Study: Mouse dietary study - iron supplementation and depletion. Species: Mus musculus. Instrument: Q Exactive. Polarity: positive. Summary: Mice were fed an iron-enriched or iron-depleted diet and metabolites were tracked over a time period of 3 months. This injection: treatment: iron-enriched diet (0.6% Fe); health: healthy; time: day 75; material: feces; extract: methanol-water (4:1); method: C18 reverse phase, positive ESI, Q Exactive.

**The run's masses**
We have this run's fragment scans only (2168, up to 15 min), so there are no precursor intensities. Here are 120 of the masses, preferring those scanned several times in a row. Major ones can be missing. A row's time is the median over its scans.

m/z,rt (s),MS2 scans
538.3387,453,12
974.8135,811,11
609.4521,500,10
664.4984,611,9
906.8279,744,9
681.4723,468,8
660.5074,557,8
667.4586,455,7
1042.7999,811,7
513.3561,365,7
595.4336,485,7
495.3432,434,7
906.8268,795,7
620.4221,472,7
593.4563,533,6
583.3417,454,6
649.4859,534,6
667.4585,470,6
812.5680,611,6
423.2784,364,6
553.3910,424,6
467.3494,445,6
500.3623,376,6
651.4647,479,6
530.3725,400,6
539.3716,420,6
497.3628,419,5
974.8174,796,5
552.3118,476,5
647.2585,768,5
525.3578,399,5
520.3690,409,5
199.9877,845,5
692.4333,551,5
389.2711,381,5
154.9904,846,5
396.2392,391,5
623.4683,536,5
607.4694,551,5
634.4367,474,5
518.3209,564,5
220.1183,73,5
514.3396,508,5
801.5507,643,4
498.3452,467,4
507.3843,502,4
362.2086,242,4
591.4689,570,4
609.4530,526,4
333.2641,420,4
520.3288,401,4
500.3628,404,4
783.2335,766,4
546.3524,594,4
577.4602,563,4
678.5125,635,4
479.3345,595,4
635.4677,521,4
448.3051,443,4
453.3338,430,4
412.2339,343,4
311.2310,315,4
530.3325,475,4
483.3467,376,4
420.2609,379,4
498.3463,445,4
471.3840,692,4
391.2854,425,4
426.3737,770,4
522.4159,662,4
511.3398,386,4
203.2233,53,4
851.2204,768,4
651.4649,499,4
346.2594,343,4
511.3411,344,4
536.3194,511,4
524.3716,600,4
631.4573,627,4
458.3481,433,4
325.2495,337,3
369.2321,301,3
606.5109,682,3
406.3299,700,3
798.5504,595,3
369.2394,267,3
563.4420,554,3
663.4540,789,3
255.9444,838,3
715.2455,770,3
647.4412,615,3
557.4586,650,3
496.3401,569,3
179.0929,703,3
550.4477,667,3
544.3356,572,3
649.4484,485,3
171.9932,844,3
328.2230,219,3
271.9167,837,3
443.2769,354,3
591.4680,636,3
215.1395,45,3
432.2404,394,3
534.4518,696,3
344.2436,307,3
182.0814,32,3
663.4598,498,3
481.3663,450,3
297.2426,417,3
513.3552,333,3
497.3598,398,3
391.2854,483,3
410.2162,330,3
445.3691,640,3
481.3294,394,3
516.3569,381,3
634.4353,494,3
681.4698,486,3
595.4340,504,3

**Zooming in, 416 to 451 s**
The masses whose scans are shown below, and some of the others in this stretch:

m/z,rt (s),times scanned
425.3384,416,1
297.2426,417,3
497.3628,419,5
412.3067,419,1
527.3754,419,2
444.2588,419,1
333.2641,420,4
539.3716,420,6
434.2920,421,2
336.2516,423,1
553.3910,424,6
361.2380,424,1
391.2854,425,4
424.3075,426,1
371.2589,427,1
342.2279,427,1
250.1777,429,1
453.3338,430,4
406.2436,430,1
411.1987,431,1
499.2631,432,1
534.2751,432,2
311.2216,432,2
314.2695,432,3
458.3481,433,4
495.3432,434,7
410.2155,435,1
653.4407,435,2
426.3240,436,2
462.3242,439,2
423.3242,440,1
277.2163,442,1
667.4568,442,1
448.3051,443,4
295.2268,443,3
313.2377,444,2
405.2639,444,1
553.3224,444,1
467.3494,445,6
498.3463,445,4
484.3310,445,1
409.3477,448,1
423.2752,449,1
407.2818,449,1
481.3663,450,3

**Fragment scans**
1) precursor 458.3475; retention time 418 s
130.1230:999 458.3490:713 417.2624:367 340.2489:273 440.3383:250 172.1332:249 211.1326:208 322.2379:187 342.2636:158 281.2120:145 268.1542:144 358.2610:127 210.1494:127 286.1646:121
Mass differences fit H2O to 440.3383. No formula scored well. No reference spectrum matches.

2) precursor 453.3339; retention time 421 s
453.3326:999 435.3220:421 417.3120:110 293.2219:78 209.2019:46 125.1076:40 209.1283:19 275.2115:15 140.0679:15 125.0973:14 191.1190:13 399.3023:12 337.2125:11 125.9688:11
Ion formula probably C25H45N2O5+. (p = 0.74).
Peak formulas, by exact mass:
125.1076 C7H13N2+
209.1283 C11H17N2O2+
209.2019 C13H25N2+
417.3120 C25H41N2O3+
435.3220 C25H43N2O4+
453.3326 C25H45N2O5+ (precursor)

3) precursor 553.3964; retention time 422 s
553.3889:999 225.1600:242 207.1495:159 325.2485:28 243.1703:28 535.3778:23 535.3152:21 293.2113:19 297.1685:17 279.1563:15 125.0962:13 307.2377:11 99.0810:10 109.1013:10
Candidate ion formulas, none certain: C29H53N4O6+, score 0.14. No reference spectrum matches.

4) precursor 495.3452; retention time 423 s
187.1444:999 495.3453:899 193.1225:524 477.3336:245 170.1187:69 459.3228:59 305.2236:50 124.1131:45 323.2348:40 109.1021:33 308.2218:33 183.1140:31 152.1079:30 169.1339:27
Fragments with one fitting formula: 170.1187 C9H16NO2+. Candidate ion formulas, none certain: C27H47N2O6+, score 0.35. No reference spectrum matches.

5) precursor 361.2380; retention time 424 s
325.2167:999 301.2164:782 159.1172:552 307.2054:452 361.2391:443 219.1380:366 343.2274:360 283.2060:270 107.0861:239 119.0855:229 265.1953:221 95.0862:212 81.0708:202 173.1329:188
The ion is C22H33O4+. (p = 0.99).
Peak formulas, by exact mass:
81.0708 C6H9+
95.0862 C7H11+
107.0861 C8H11+
119.0855 C9H11+
159.1172 C12H15+
173.1329 C13H17+
219.1380 C14H19O2+
265.1953 C20H25+
283.2060 C20H27O+
301.2164 C20H29O2+
307.2054 C22H27O+
325.2167 C22H29O2+
343.2274 C22H31O3+
361.2391 C22H33O4+ (precursor)

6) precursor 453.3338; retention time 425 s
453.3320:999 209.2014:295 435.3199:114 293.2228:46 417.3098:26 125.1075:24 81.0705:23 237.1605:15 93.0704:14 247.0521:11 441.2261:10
Ion formula probably C25H45N2O5+. A better scan would help confirm this. (p = 0.71).
Peak formulas, by exact mass:
81.0705 C6H9+
93.0704 C7H9+
125.1075 C7H13N2+
209.2014 C13H25N2+
237.1605 C13H21N2O2+
293.2228 C17H29N2O2+
453.3320 C25H45N2O5+ (precursor)

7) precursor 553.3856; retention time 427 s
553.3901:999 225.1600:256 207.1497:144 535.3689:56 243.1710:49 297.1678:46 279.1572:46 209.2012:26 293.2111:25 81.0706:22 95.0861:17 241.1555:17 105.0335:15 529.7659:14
Ion formula probably C30H53N2O7+. (p = 0.50).
Peak formulas, by exact mass:
81.0706 C6H9+
95.0861 C7H11+
105.0335 C7H5O+
207.1497 C12H19N2O+
209.2012 C13H25N2+
225.1600 C12H21N2O2+
241.1555 C12H21N2O3+
243.1710 C12H23N2O3+
279.1572 C11H23N2O6+
293.2111 C18H29O3+
297.1678 C11H25N2O7+
553.3901 C30H53N2O7+ (precursor)

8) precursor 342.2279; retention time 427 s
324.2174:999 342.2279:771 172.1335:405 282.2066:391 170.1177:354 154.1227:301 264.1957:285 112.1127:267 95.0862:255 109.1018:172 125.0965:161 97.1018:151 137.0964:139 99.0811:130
The ion is C18H32NO5+. (p = 0.96).
Peak formulas, by exact mass:
95.0862 C7H11+
97.1018 C7H13+
99.0811 C6H11O+
109.1018 C8H13+
112.1127 C7H14N+
125.0965 C8H13O+
137.0964 C9H13O+
154.1227 C9H16NO+
170.1177 C9H16NO2+
172.1335 C9H18NO2+
264.1957 C16H26NO2+
282.2066 C16H28NO3+
324.2174 C18H30NO4+
342.2279 C18H32NO5+ (precursor)

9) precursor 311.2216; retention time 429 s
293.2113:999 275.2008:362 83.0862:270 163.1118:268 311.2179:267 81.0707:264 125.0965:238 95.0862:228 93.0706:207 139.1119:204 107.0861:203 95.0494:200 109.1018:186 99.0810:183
The ion is C18H31O4+. (p = 1.00).
Peak formulas, by exact mass:
81.0707 C6H9+
83.0862 C6H11+
93.0706 C7H9+
95.0494 C6H7O+
95.0862 C7H11+
99.0810 C6H11O+
107.0861 C8H11+
109.1018 C8H13+
125.0965 C8H13O+
139.1119 C9H15O+
163.1118 C11H15O+
275.2008 C18H27O2+
293.2113 C18H29O3+

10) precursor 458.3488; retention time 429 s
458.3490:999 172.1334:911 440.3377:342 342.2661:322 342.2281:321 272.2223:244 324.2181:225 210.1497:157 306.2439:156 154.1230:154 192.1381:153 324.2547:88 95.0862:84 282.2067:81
Ion formula probably C25H48NO6+. (p = 0.53).
Peak formulas, by exact mass:
95.0862 C7H11+
154.1230 C9H16NO+
172.1334 C9H18NO2+
192.1381 C12H18NO+
210.1497 C12H20NO2+
272.2223 C15H30NO3+
282.2067 C16H28NO3+
324.2547 C19H34NO3+
342.2281 C18H32NO5+
342.2661 C19H36NO4+
440.3377 C25H46NO5+
458.3490 C25H48NO6+ (precursor)

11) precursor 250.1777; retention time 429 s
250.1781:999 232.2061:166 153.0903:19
The ion is C13H25NNaO2+. This ion alone may not settle the call.

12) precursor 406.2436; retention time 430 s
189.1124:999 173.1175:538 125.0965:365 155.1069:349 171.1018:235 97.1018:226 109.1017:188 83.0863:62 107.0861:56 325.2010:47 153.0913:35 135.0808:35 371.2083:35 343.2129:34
Likely formula C19H32O8 ([M+NH4]+, ion C19H36NO8+). (p = 0.97). Class: Fatty Acyls.
Peak formulas, by exact mass:
83.0863 C6H11+
97.1018 C7H13+
107.0861 C8H11+
109.1017 C8H13+
125.0965 C8H13O+
155.1069 C9H15O2+
171.1018 C9H15O3+
173.1175 C9H17O3+
189.1124 C9H17O4+
325.2010 C18H29O5+
Candidates for C19H32O8 [M+NH4]+, with the chance of each:
9-(8-carboxyoctanoyloxymethoxy)-9-oxononanoic acid, O=C(O)CCCCCCCC(=O)OCOC(=O)CCCCCCCC(=O)O 0.20
O=C(O)CCCCCCCC(=O)OC(CCCCCCCC(=O)O)C(=O)O (in silico) 0.03
not listed 0.77

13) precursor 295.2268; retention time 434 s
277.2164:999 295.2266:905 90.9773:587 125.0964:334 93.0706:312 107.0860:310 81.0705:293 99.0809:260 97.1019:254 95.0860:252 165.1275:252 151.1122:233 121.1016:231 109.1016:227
The ion is C18H31O3+. (p = 1.00).
Peak formulas, by exact mass:
81.0705 C6H9+
93.0706 C7H9+
95.0860 C7H11+
97.1019 C7H13+
99.0809 C6H11O+
107.0860 C8H11+
109.1016 C8H13+
121.1016 C9H13+
125.0964 C8H13O+
151.1122 C10H15O+
165.1275 C11H17O+
277.2164 C18H29O2+
295.2266 C18H31O3+ (precursor)

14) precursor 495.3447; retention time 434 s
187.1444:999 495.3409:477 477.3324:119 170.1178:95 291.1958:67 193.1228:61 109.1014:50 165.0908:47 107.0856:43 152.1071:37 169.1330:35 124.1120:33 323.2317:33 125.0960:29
Ion formula probably C32H47O4+. This spectrum alone may not be enough to confirm it. Much of the strong signal is not assigned to this ion.

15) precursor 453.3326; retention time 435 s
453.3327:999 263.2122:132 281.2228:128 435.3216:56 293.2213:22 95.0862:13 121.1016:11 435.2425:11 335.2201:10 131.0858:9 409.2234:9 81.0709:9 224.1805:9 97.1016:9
Formula only (level 4): C25H44N2O5, [M+H]+.
Peak formulas, by exact mass:
81.0709 C6H9+
95.0862 C7H11+
97.1016 C7H13+
121.1016 C9H13+
131.0858 C10H11+
263.2122 C16H27N2O+
281.2228 C16H29N2O2+
435.3216 C25H43N2O4+
453.3327 C25H45N2O5+ (precursor)

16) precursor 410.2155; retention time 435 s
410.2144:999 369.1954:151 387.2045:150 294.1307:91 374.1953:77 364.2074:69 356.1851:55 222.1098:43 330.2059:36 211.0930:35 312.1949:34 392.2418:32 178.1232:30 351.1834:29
Mass differences fit 2 H2O to 374.1953, 3 H2O to 356.1851. No formula scored well. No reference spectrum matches.

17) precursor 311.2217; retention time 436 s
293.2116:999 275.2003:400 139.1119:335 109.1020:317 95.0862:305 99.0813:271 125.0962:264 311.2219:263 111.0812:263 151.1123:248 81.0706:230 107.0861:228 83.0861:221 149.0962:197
The ion is C18H31O4+. (p = 1.00).
Peak formulas, by exact mass:
81.0706 C6H9+
83.0861 C6H11+
95.0862 C7H11+
99.0813 C6H11O+
107.0861 C8H11+
109.1020 C8H13+
111.0812 C7H11O+
125.0962 C8H13O+
139.1119 C9H15O+
149.0962 C10H13O+
151.1123 C10H15O+
275.2003 C18H27O2+
293.2116 C18H29O3+
311.2219 C18H31O4+ (precursor)

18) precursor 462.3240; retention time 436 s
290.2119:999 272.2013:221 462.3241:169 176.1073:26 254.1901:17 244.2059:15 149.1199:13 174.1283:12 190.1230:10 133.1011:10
Ion formula probably C27H44NO5+. (p = 0.60).
Peak formulas, by exact mass:
272.2013 C18H26NO+
290.2119 C18H28NO2+
462.3241 C27H44NO5+ (precursor)

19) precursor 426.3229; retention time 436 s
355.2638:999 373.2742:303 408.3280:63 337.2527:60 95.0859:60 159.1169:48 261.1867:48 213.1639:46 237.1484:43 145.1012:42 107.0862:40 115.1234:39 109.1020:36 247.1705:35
Tentatively Muricholic acid, CC(CCC(=O)O)C1CCC2C3C(O)C(O)C4CC(O)CCC4(C)C3CCC12C (C24H40O5, [M+NH4]+). (p = 0.66). Class: Steroids and steroid derivatives.
Peak formulas, by exact mass:
95.0859 C7H11+
107.0862 C8H11+
145.1012 C11H13+
159.1169 C12H15+
213.1639 C16H21+
237.1484 C14H21O3+
337.2527 C24H33O+
355.2638 C24H35O2+
373.2742 C24H37O3+
Candidates for C24H40O5 [M+NH4]+, with the chance of each:
Muricholic acid, CC(CCC(=O)O)C1CCC2C3C(O)C(O)C4CC(O)CCC4(C)C3CCC12C 0.66
CC(CCC(=O)O)C1CCC2C3C(O)CC4CC(O)CCC4(C)C3C(O)CC12C 0.05
not listed 0.29

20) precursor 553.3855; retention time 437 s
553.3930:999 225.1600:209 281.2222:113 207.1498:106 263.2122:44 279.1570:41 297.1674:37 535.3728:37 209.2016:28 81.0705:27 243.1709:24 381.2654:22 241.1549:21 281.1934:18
Candidate ion formulas, none certain: C30H53N2O7+, score 0.89. The first would be C30H52N2O7 as [M+H]+. If C30H53N2O7+: fragments: 381.2654 C22H37O5+, 297.1674 C11H25N2O7+, 281.2222 C16H29N2O2+, 279.1570 C11H23N2O6+, 263.2122 C16H27N2O+, 243.1709 C12H23N2O3+, 241.1549 C12H21N2O3+, 225.1600 C12H21N2O2+, 209.2016 C13H25N2+, 207.1498 C12H19N2O+, 81.0705 C6H9+. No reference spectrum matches.

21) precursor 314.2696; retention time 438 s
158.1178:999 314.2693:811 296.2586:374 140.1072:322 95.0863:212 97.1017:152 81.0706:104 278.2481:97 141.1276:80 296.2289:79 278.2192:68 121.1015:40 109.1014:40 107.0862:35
The ion is C18H36NO3+. (p = 0.99).
Peak formulas, by exact mass:
81.0706 C6H9+
95.0863 C7H11+
97.1017 C7H13+
140.1072 C8H14NO+
141.1276 C9H17O+
158.1178 C8H16NO2+
278.2481 C18H32NO+
296.2586 C18H34NO2+
314.2693 C18H36NO3+ (precursor)

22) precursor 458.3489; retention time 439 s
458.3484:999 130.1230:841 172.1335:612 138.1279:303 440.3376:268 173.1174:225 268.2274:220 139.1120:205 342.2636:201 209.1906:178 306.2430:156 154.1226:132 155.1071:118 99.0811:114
The ion is C25H48NO6+. (p = 0.92).
Peak formulas, by exact mass:
99.0811 C6H11O+
130.1230 C7H16NO+
138.1279 C9H16N+
139.1120 C9H15O+
154.1226 C9H16NO+
155.1071 C9H15O2+
172.1335 C9H18NO2+
173.1174 C9H17O3+
209.1906 C14H25O+
268.2274 C16H30NO2+
342.2636 C19H36NO4+
440.3376 C25H46NO5+
458.3484 C25H48NO6+ (precursor)

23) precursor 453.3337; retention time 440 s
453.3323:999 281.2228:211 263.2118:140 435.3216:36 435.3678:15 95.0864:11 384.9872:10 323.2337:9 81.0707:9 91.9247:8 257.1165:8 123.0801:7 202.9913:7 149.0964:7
Candidate ion formulas, none certain: C25H45N2O5+, score 0.87. The first would be C25H44N2O5 as [M+H]+. If C25H45N2O5+: assigned ions: 435.3216 C25H43N2O4+, 323.2337 C18H31N2O3+, 281.2228 C16H29N2O2+, 263.2118 C16H27N2O+, 95.0864 C7H11+, 81.0707 C6H9+. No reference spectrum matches.

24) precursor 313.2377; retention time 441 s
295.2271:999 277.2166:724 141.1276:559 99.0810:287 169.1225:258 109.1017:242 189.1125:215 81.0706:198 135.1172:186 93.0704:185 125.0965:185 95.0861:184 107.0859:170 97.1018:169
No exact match. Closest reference: FA 18:2;O ([M+H]+ 297.2424), shifted by +15.9949 (+O). 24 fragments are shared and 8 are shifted. Formula C18H32O4, [M+H]+. The link is tentative.
Peak formulas, by exact mass:
81.0706 C6H9+
93.0704 C7H9+
95.0861 C7H11+
97.1018 C7H13+
99.0810 C6H11O+
107.0859 C8H11+
109.1017 C8H13+
125.0965 C8H13O+
135.1172 C10H15+
169.1225 C10H17O2+
277.2166 C18H29O2+
295.2271 C18H31O3+

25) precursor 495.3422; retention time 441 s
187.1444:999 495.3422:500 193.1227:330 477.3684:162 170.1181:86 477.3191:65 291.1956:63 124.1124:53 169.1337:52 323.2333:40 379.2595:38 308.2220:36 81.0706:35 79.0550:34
Fragments with one fitting formula: 124.1124 C8H14N+. Candidate ion formulas, none certain: C27H47N2O6+, score 0.23. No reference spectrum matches.

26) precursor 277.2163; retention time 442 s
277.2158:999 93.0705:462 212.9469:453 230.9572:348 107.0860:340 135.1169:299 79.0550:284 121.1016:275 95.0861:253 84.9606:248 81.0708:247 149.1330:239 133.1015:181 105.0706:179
The ion is C18H29O2+. (p = 1.00).
Peak formulas, by exact mass:
79.0550 C6H7+
81.0708 C6H9+
93.0705 C7H9+
95.0861 C7H11+
105.0706 C8H9+
107.0860 C8H11+
121.1016 C9H13+
133.1015 C10H13+
135.1169 C10H15+
149.1330 C11H17+
277.2158 C18H29O2+ (precursor)

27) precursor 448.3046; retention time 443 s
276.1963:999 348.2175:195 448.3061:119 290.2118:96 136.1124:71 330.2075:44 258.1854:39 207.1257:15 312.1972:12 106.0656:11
The ion is C26H42NO5+. (p = 0.99).
Peak formulas, by exact mass:
136.1124 C9H14N+
276.1963 C17H26NO2+
290.2118 C18H28NO2+
330.2075 C20H28NO3+
348.2175 C20H30NO4+
448.3061 C26H42NO5+ (precursor)

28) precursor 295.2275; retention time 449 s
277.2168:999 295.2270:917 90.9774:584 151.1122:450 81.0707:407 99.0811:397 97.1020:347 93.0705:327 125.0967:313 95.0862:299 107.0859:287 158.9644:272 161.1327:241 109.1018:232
The ion is C18H31O3+. (p = 1.00).
Peak formulas, by exact mass:
81.0707 C6H9+
93.0705 C7H9+
95.0862 C7H11+
97.1020 C7H13+
99.0811 C6H11O+
107.0859 C8H11+
109.1018 C8H13+
125.0967 C8H13O+
151.1122 C10H15O+
161.1327 C12H17+
277.2168 C18H29O2+
295.2270 C18H31O3+ (precursor)

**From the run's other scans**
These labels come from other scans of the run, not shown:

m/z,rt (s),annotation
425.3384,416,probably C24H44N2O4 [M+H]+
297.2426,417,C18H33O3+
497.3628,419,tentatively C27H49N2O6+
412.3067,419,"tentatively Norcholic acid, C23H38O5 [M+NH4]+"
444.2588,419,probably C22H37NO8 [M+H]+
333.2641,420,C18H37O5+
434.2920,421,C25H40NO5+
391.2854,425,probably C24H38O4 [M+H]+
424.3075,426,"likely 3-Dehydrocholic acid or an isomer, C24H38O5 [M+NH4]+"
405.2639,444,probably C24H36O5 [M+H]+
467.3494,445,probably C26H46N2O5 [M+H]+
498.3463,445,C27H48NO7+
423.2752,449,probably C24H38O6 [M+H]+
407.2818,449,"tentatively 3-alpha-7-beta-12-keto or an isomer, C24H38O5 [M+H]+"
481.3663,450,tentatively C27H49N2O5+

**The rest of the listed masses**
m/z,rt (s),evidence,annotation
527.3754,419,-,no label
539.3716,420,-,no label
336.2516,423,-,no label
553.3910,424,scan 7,tentatively C30H53N2O7+
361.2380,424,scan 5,C22H33O4+
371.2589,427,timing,probably [M+H-2H2O]+ of the molecule that gives 424.3075 (likely 3-Dehydrocholic acid or an isomer)
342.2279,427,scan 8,C18H32NO5+
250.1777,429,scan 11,probably C13H25NNaO2+
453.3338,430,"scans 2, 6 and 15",probably C25H44N2O5 [M+H]+
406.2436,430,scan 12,probably C19H32O8 [M+NH4]+
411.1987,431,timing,probably [M+Na]+ of the molecule that gives 406.2436 (C19H32O8)
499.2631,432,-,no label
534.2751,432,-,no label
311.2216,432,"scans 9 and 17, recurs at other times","C18H31O4+ (perhaps background, or a peak's tail)"
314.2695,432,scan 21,C18H36NO3+
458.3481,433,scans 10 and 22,tentatively C25H48NO6+
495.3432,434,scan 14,tentatively C32H47O4+ (the spectrum may be mixed)
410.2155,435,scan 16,no label
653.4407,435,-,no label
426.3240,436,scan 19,"tentatively Muricholic acid, C24H40O5 [M+NH4]+"
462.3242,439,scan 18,tentatively C27H44NO5+
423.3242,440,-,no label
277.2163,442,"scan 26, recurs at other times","C18H29O2+ (perhaps background, or a peak's tail)"
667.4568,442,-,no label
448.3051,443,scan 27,C26H42NO5+
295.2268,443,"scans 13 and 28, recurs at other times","C18H31O3+ (perhaps background, or a peak's tail)"
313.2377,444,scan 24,probably C18H32O4 [M+H]+
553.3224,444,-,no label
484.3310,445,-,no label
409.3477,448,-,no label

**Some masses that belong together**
- At 426 s, 2 masses probably come from one molecule, likely 3-Dehydrocholic acid or an isomer (C24H38O5): 424.3075 [M+NH4]+ and 371.2589 [M+H-2H2O]+.
- At 430 s, 2 masses probably come from one molecule, C19H32O8: 406.2436 [M+NH4]+ and 411.1987 [M+Na]+.